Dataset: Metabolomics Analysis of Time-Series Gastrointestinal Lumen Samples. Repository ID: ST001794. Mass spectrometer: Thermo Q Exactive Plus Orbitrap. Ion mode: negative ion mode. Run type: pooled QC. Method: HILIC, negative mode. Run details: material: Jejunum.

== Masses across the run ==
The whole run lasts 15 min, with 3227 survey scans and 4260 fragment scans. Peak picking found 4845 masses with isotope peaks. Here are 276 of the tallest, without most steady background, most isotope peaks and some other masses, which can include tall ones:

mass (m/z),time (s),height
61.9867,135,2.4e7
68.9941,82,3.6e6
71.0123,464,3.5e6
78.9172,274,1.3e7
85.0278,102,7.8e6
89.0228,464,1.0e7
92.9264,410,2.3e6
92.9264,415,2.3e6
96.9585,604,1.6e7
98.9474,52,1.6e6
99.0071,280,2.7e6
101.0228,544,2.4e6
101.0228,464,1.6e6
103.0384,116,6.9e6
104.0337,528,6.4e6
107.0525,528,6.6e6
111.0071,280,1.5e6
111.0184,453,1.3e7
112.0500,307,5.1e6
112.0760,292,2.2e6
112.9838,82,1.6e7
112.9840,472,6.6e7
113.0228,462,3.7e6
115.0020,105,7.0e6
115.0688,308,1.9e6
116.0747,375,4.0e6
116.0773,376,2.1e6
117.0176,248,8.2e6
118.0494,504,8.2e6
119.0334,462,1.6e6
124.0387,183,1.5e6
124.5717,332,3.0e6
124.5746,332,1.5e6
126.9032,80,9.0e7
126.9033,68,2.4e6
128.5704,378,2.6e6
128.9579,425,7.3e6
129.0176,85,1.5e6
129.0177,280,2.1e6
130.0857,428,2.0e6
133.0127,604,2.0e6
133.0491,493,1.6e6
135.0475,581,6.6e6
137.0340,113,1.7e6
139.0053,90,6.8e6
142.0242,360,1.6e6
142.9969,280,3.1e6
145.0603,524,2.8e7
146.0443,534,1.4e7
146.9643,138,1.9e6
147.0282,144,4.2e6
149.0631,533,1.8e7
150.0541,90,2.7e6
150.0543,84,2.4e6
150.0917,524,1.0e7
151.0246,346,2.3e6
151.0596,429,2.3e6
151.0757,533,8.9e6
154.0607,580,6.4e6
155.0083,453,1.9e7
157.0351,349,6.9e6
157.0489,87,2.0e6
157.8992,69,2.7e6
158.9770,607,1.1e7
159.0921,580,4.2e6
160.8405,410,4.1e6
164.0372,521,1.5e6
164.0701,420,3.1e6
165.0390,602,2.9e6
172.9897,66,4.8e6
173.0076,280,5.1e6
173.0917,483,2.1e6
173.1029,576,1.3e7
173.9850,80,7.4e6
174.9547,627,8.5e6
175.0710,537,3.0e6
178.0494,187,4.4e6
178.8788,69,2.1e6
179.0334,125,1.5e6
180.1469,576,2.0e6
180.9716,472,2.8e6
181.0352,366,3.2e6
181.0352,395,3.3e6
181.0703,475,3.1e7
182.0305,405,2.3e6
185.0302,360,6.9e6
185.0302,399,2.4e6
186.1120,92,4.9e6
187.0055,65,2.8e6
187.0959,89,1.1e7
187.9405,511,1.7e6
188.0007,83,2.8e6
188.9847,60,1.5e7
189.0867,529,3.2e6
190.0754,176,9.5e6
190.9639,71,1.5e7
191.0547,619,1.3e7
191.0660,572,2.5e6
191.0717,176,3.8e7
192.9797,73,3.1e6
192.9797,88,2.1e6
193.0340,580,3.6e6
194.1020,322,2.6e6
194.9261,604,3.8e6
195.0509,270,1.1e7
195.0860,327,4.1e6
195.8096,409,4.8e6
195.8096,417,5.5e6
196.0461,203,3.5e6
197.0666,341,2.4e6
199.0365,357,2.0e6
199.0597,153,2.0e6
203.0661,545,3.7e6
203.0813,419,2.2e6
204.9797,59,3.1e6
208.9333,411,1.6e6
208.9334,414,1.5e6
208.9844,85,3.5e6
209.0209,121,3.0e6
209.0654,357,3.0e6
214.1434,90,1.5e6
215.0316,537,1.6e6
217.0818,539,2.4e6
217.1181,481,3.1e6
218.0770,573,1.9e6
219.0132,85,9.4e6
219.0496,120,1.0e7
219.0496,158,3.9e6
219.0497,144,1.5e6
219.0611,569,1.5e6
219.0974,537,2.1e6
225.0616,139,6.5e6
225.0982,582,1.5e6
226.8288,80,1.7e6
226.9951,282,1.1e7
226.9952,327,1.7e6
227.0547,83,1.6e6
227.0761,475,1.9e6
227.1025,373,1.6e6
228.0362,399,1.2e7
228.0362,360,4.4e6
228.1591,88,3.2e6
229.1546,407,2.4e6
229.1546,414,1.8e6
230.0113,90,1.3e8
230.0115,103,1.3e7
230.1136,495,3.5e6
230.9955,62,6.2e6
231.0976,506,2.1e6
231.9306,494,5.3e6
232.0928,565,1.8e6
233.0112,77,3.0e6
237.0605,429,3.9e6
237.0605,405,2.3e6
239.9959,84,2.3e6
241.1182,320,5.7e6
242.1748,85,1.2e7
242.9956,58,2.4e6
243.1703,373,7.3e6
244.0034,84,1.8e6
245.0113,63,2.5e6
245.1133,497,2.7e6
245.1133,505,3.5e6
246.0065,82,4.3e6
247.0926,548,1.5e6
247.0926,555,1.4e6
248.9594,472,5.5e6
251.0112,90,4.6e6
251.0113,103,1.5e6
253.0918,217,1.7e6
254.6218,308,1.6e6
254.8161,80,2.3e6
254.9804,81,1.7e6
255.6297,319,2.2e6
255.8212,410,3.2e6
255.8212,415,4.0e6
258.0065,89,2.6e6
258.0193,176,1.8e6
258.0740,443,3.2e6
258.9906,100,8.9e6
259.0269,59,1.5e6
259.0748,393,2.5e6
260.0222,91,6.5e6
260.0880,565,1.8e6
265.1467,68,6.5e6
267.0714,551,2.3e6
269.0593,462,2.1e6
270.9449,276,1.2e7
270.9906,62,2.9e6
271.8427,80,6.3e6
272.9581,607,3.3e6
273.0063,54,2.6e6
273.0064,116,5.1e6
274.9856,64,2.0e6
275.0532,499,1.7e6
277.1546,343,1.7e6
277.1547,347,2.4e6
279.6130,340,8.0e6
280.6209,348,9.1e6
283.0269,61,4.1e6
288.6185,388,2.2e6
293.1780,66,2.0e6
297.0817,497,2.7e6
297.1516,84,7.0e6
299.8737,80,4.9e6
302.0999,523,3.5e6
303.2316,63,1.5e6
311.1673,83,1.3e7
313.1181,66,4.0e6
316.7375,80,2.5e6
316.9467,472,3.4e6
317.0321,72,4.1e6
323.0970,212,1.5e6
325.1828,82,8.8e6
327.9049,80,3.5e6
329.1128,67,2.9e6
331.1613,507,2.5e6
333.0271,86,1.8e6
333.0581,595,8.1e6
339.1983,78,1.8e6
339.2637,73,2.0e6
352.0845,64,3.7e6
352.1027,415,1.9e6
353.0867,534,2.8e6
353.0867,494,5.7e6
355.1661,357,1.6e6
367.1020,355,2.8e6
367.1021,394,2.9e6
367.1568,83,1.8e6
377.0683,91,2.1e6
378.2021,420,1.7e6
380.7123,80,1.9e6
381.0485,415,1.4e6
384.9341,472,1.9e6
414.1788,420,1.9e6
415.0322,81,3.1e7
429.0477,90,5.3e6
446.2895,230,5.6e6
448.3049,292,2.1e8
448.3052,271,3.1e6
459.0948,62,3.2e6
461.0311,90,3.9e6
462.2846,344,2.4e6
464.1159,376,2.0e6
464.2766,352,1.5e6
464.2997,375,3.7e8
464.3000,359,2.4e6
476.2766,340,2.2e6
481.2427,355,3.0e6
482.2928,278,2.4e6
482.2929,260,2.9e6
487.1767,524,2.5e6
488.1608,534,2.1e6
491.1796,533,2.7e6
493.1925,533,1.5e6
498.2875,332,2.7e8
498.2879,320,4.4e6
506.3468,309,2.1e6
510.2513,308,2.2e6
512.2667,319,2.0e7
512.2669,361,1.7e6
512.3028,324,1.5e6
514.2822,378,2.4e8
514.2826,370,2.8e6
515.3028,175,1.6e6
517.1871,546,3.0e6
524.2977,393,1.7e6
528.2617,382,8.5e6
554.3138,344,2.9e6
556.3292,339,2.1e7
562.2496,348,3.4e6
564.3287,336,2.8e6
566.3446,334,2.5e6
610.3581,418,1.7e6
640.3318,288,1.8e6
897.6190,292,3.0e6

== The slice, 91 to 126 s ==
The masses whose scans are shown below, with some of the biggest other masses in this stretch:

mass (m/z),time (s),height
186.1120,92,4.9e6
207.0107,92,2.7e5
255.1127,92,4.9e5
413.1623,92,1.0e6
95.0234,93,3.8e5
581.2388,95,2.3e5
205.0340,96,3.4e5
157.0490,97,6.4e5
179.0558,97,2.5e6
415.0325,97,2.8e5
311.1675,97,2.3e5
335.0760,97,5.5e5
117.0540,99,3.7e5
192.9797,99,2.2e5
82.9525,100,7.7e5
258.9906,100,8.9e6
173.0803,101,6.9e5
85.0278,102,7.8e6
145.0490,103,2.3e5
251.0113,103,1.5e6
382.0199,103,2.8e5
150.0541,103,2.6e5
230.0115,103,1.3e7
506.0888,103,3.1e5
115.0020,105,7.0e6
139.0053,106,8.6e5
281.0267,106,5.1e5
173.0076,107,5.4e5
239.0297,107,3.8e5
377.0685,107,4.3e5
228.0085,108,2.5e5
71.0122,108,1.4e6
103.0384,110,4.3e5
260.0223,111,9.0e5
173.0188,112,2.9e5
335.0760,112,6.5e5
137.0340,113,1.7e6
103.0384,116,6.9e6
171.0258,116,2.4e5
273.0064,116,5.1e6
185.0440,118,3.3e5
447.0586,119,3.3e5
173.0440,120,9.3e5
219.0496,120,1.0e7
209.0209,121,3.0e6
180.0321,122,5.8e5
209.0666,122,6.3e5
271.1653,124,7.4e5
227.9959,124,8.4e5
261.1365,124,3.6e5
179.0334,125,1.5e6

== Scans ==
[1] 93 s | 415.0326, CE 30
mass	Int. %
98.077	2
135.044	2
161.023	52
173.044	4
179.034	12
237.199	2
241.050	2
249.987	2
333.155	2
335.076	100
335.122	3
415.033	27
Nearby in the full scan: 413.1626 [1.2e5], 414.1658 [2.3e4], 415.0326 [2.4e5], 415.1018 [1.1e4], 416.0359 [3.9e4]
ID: Precursor loses SO3 to 335.076. Ion formula probably C16H15O11S-. Estimated probability 0.58.
Chance of each structure for C16H16O11S [M-H]-: O=C(C=Cc1ccc(O)c(O)c1)OC1CC(C(=O)O)=CC(O)C1OS(=O)(=O)O, p=0.27 | not listed, p=0.73

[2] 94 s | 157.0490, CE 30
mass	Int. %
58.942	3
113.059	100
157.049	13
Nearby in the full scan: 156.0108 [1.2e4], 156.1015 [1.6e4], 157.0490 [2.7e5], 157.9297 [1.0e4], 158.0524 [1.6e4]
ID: Precursor loses CO2 to 113.059. Ion C7H9O4-, likely [M-H]- of C7H10O4; structure open. This scan alone may not settle the call. Estimated probability 0.92.

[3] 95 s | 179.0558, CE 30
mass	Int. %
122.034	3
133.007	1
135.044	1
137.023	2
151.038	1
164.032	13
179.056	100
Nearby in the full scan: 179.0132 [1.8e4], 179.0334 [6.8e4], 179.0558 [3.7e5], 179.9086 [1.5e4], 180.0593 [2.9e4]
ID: Ion C7H7N4O2-, likely [M-H]- of C7H8N4O2; structure open. Estimated probability 0.90.
Chance of each structure for C7H8N4O2 [M-H]-: Theophylline, Cn1c(=O)c2[nH]cnc2n(C)c1=O, p=0.23 | 1,9-dimethyl-7H-purine-6,8-dione, Cn1cnc2c([nH]c(=O)n2C)c1=O, p=0.08 | Paraxanthine, Cn1c(O)nc2ncn(C)c2c1=O, p=0.06 | 1,7-dimethyl-9H-purine-6,8-dione, Cn1cnc2[nH]c(=O)n(C)c2c1=O, p=0.04 | not listed, p=0.59

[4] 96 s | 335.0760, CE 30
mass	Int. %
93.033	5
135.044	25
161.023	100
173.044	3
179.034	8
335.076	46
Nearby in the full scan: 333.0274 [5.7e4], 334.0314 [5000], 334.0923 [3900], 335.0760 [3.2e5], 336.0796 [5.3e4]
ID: Ion C16H15O8-, likely [M-H]- of C16H16O8; structure open. Estimated probability 0.87. Likely class: Cinnamic acids and derivatives.
Chance of each structure for C16H16O8 [M-H]-: 3-Caffeoylquinic acid lactone, O=C(C=Cc1ccc(O)c(O)c1)OC1CC2(O)CC(OC2=O)C1O, p=0.10 | 4-Caffeoyl-1,5-quinide, O=C(C=Cc1ccc(O)c(O)c1)OC1C(O)CC2(O)CC1OC2=O, p=0.09 | 4-o-caffeoylshikimic acid, O=C(C=Cc1ccc(O)c(O)c1)OC1C(O)C=C(C(=O)O)CC1O, p=0.04 | Dactylifric acid, O=C(C=Cc1ccc(O)c(O)c1)OC1C=C(C(=O)O)CC(O)C1O, p=0.04 | O=C(C=Cc1ccc(O)c(O)c1)OC1CC2(O)CC(O)C1OC2=O, p=0.03 | not listed, p=0.70

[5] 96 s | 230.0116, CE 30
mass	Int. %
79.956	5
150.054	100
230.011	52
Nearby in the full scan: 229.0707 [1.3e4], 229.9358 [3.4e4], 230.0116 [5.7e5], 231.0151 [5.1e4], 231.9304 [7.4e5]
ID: [M-H]- of C8H9NO5S: Paracetamol sulfate, CC(=O)Nc1ccc(OS(=O)(=O)O)cc1. Estimated probability 0.96.
Chance of each structure for C8H9NO5S [M-H]-: Paracetamol sulfate, CC(=O)Nc1ccc(OS(=O)(=O)O)cc1, p=0.96 | not listed, p=0.04

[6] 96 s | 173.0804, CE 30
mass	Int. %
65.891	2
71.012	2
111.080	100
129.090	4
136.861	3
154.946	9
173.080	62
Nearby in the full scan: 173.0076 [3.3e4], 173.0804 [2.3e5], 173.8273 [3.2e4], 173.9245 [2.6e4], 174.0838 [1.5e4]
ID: Likely Suberic acid, O=C(O)CCCCCCC(=O)O (C8H14O4, [M-H]-). Estimated probability 0.74.
Chance of each structure for C8H14O4 [M-H]-: Suberic acid, O=C(O)CCCCCCC(=O)O, p=0.74 | not listed, p=0.26

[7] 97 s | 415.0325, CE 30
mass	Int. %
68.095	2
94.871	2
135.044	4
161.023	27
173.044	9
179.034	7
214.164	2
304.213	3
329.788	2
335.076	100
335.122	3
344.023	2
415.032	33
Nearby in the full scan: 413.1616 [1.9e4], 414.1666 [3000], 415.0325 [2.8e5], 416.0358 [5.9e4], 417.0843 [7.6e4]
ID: Precursor loses SO3 to 335.076. Ion formula probably C16H15O11S-. Estimated probability 0.58.
Chance of each structure for C16H16O11S [M-H]-: O=C(C=Cc1ccc(O)c(O)c1)OC1CC(C(=O)O)=CC(O)C1OS(=O)(=O)O, p=0.27 | not listed, p=0.73

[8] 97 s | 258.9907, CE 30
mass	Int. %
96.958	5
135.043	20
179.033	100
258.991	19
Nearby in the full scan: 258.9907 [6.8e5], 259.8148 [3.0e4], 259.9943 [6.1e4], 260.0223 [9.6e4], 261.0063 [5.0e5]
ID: Ion C9H7O7S-, likely [M-H]- of C9H8O7S; structure open. Estimated probability 1.00.

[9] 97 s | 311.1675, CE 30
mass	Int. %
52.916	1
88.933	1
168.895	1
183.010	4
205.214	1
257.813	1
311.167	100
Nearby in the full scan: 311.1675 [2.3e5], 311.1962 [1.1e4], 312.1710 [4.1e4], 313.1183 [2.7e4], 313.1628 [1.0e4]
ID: Tentatively C11-LAS, CCCCCCC(CCCC)c1ccc(S(=O)(=O)O)cc1 or a related isomer (C17H28O3S, [M-H]-).

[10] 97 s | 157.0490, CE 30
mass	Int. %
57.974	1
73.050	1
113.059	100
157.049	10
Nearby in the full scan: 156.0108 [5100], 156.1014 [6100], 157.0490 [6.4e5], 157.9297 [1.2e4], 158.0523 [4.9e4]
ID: Precursor loses CO2 to 113.059. Composition C7H9O4-; not identified further. This scan alone may not settle the call. Estimated probability 0.98.

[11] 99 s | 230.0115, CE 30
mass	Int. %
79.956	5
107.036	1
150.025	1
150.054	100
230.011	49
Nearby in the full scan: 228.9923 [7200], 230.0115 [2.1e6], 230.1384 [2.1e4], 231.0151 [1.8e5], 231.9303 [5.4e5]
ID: [M-H]- of C8H9NO5S: Paracetamol sulfate, CC(=O)Nc1ccc(OS(=O)(=O)O)cc1. Estimated probability 0.96.
Chance of each structure for C8H9NO5S [M-H]-: Paracetamol sulfate, CC(=O)Nc1ccc(OS(=O)(=O)O)cc1, p=0.96 | not listed, p=0.04

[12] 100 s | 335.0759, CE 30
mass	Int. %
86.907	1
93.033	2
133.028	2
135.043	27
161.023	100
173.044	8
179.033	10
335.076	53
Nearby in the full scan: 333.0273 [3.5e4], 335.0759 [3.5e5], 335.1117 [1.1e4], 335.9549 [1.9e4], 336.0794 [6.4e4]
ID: Ion C16H15O8-, likely [M-H]- of C16H16O8; structure open. Estimated probability 0.87. Likely class: Cinnamic acids and derivatives.
Chance of each structure for C16H16O8 [M-H]-: 3-Caffeoylquinic acid lactone, O=C(C=Cc1ccc(O)c(O)c1)OC1CC2(O)CC(OC2=O)C1O, p=0.10 | 4-Caffeoyl-1,5-quinide, O=C(C=Cc1ccc(O)c(O)c1)OC1C(O)CC2(O)CC1OC2=O, p=0.09 | 4-o-caffeoylshikimic acid, O=C(C=Cc1ccc(O)c(O)c1)OC1C(O)C=C(C(=O)O)CC1O, p=0.04 | Dactylifric acid, O=C(C=Cc1ccc(O)c(O)c1)OC1C=C(C(=O)O)CC(O)C1O, p=0.04 | O=C(C=Cc1ccc(O)c(O)c1)OC1CC2(O)CC(O)C1OC2=O, p=0.03 | not listed, p=0.70

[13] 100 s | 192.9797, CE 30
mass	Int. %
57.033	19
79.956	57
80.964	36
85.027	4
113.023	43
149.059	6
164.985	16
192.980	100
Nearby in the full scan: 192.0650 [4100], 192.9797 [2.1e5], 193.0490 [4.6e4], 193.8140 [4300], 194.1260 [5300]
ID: Ion C5H5O6S-, likely [M-H]- of C5H6O6S; structure open. Estimated probability 0.97.

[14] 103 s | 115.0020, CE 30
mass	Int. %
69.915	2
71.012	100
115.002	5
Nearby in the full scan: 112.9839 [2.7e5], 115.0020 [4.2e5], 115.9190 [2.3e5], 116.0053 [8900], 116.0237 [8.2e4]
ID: Precursor loses CO2 to 71.012. [M-H]- of C4H4O4; best candidate, uncertain: Fumaric acid, O=C(O)C=CC(=O)O. This scan alone may not settle the call. Estimated probability 0.53.
Chance of each structure for C4H4O4 [M-H]-: Fumaric acid, O=C(O)C=CC(=O)O, p=0.53 | 5,5-dihydroxyfuran-2-one, O=C1C=CC(O)(O)O1, p=0.04 | not listed, p=0.43

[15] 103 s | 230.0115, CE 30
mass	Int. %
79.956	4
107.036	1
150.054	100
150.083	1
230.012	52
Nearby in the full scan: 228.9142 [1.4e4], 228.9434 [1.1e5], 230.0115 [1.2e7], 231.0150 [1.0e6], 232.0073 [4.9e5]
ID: [M-H]- of C8H9NO5S: Paracetamol sulfate, CC(=O)Nc1ccc(OS(=O)(=O)O)cc1. Estimated probability 0.96.
Chance of each structure for C8H9NO5S [M-H]-: Paracetamol sulfate, CC(=O)Nc1ccc(OS(=O)(=O)O)cc1, p=0.96 | not listed, p=0.04

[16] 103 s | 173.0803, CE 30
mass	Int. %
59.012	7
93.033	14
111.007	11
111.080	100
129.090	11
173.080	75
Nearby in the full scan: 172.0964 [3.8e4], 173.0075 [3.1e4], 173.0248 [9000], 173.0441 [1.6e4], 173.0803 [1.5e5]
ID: Ion C8H13O4-, likely [M-H]- of C8H14O4; structure open. Estimated probability 0.92.
Chance of each structure for C8H14O4 [M-H]-: Diethyl succinate, CCOC(=O)CCC(=O)OCC, p=0.27 | Suberic acid, O=C(O)CCCCCCC(=O)O, p=0.07 | not listed, p=0.66

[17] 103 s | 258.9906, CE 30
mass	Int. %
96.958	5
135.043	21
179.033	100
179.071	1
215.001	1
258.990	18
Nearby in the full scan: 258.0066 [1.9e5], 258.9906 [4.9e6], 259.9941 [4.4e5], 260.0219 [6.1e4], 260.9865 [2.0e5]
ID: Ion C9H7O7S-, likely [M-H]- of C9H8O7S; structure open. Estimated probability 1.00.

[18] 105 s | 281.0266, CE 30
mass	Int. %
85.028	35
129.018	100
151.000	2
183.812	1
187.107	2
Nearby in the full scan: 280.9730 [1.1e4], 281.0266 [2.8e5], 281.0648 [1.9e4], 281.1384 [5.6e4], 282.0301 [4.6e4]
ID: Ion formula probably C10H10NaO8-. Another ion of the same compound would help confirm this. Estimated probability 0.66.

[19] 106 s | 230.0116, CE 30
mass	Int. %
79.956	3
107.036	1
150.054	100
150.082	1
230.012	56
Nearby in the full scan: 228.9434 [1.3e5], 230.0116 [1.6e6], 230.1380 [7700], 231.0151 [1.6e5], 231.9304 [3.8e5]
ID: [M-H]- of C8H9NO5S: Paracetamol sulfate, CC(=O)Nc1ccc(OS(=O)(=O)O)cc1. Estimated probability 0.96.
Chance of each structure for C8H9NO5S [M-H]-: Paracetamol sulfate, CC(=O)Nc1ccc(OS(=O)(=O)O)cc1, p=0.96 | not listed, p=0.04

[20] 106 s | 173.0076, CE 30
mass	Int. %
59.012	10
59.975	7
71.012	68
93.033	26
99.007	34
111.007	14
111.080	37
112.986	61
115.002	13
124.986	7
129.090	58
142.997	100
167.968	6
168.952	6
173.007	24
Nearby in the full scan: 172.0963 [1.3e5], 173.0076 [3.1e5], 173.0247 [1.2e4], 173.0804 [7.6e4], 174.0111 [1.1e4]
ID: Level 3: C6H6O6 | [M-H]- | Dehydroascorbic acid or isomer | OCC(O)C1OC(=O)C(=O)C1=O

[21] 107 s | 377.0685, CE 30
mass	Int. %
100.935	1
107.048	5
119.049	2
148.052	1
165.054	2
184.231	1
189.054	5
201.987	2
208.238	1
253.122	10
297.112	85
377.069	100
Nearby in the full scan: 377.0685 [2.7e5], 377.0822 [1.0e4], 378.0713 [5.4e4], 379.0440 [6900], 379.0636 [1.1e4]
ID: Ion C18H17O7S-, likely [M-H]- of C18H18O7S; structure open. Estimated probability 0.99.
Chance of each structure for C18H18O7S [M-H]-: Enterolactone 3''-sulfate, O=C1OCC(Cc2cccc(OS(=O)(=O)O)c2)C1Cc1cccc(O)c1, p=0.27 | Enterolactone 3'-sulfate, O=C1OCC(Cc2cccc(O)c2)C1Cc1cccc(OS(=O)(=O)O)c1, p=0.27 | not listed, p=0.46

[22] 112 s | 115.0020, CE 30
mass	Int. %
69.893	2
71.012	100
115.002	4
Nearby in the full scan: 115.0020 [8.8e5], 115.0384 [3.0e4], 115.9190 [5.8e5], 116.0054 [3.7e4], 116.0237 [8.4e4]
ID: Precursor loses CO2 to 71.012. Ion C4H3O4-, likely [M-H]- of C4H4O4; structure open. This scan alone may not settle the call. Estimated probability 0.91.
Chance of each structure for C4H4O4 [M-H]-: Fumaric acid, O=C(O)C=CC(=O)O, p=0.15 | 5,5-dihydroxyfuran-2-one, O=C1C=CC(O)(O)O1, p=0.09 | 2-formyl-3-hydroxyprop-2-enoic acid, O=CC(=CO)C(=O)O, p=0.07 | 3-hydroxy-4-oxobut-2-enoic acid, O=CC(O)=CC(=O)O, p=0.06 | not listed, p=0.63

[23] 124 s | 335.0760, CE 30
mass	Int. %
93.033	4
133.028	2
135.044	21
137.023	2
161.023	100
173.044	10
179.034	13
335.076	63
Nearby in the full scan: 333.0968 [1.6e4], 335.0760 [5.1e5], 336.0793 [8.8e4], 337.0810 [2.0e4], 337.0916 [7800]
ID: Ion C16H15O8-, likely [M-H]- of C16H16O8; structure open. Estimated probability 0.87. Likely class: Cinnamic acids and derivatives.
Chance of each structure for C16H16O8 [M-H]-: 3-Caffeoylquinic acid lactone, O=C(C=Cc1ccc(O)c(O)c1)OC1CC2(O)CC(OC2=O)C1O, p=0.10 | 4-Caffeoyl-1,5-quinide, O=C(C=Cc1ccc(O)c(O)c1)OC1C(O)CC2(O)CC1OC2=O, p=0.09 | 4-o-caffeoylshikimic acid, O=C(C=Cc1ccc(O)c(O)c1)OC1C(O)C=C(C(=O)O)CC1O, p=0.04 | Dactylifric acid, O=C(C=Cc1ccc(O)c(O)c1)OC1C=C(C(=O)O)CC(O)C1O, p=0.04 | O=C(C=Cc1ccc(O)c(O)c1)OC1CC2(O)CC(O)C1OC2=O, p=0.03 | not listed, p=0.70

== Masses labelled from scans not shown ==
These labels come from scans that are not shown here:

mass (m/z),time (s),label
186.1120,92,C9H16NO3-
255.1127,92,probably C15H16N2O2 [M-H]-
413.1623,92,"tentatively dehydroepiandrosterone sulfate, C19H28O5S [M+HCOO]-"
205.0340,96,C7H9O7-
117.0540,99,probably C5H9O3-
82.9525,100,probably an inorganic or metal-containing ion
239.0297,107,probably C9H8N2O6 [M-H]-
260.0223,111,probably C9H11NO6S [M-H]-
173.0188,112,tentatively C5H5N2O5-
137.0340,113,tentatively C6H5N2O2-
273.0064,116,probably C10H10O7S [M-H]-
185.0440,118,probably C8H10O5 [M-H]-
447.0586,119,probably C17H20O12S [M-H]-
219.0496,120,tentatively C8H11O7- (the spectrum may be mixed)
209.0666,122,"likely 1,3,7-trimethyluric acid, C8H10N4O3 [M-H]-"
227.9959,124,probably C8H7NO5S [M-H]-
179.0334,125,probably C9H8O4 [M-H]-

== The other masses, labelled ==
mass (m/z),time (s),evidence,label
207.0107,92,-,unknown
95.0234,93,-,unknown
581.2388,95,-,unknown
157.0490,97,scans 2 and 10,probably C7H10O4 [M-H]-
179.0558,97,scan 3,probably C7H8N4O2 [M-H]-
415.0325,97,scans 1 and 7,tentatively C16H15O11S-
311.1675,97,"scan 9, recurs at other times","tentatively C11-LAS or an isomer, C17H28O3S [M-H]-, usually a lab contaminant (perhaps background, or a peak's tail)"
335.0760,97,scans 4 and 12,probably C16H16O8 [M-H]-
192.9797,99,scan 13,probably C5H6O6S [M-H]-
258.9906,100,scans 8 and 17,probably C9H8O7S [M-H]-
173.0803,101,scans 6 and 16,"likely Suberic acid, C8H14O4 [M-H]-"
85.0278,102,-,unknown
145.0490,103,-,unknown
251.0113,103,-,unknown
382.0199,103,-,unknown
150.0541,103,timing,probably an in-source fragment of the molecule that gives 230.0115 (Paracetamol sulfate)
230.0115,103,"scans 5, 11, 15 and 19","Paracetamol sulfate, C8H9NO5S [M-H]-"
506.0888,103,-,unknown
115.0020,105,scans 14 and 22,"tentatively Fumaric acid, C4H4O4 [M-H]-"
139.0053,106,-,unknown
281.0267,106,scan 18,tentatively C10H10NaO8-
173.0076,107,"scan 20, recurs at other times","tentatively Dehydroascorbic acid or an isomer, C6H6O6 [M-H]- (perhaps background, or a peak's tail)"
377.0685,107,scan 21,probably C18H18O7S [M-H]-
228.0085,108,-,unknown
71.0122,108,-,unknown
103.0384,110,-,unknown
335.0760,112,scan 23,probably C16H16O8 [M-H]-
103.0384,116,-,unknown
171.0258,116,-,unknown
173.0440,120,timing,probably [M-H]- of the molecule that gives 219.0496 (tentatively C7H10O5)
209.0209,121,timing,probably [M+Cl]- of the molecule that gives 219.0496 (tentatively C7H10O5)
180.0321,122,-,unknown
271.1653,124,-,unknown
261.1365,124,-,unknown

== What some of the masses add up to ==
- At 103 s, 2 masses probably come from one molecule, Paracetamol sulfate (C8H9NO5S): 230.0115 [M-H]- and 150.0541 fragment.
- At 120 s, 3 masses probably come from one molecule, C7H10O5: 219.0496 [M+HCOO]-, 173.0440 [M-H]- and 209.0209 [M+Cl]-.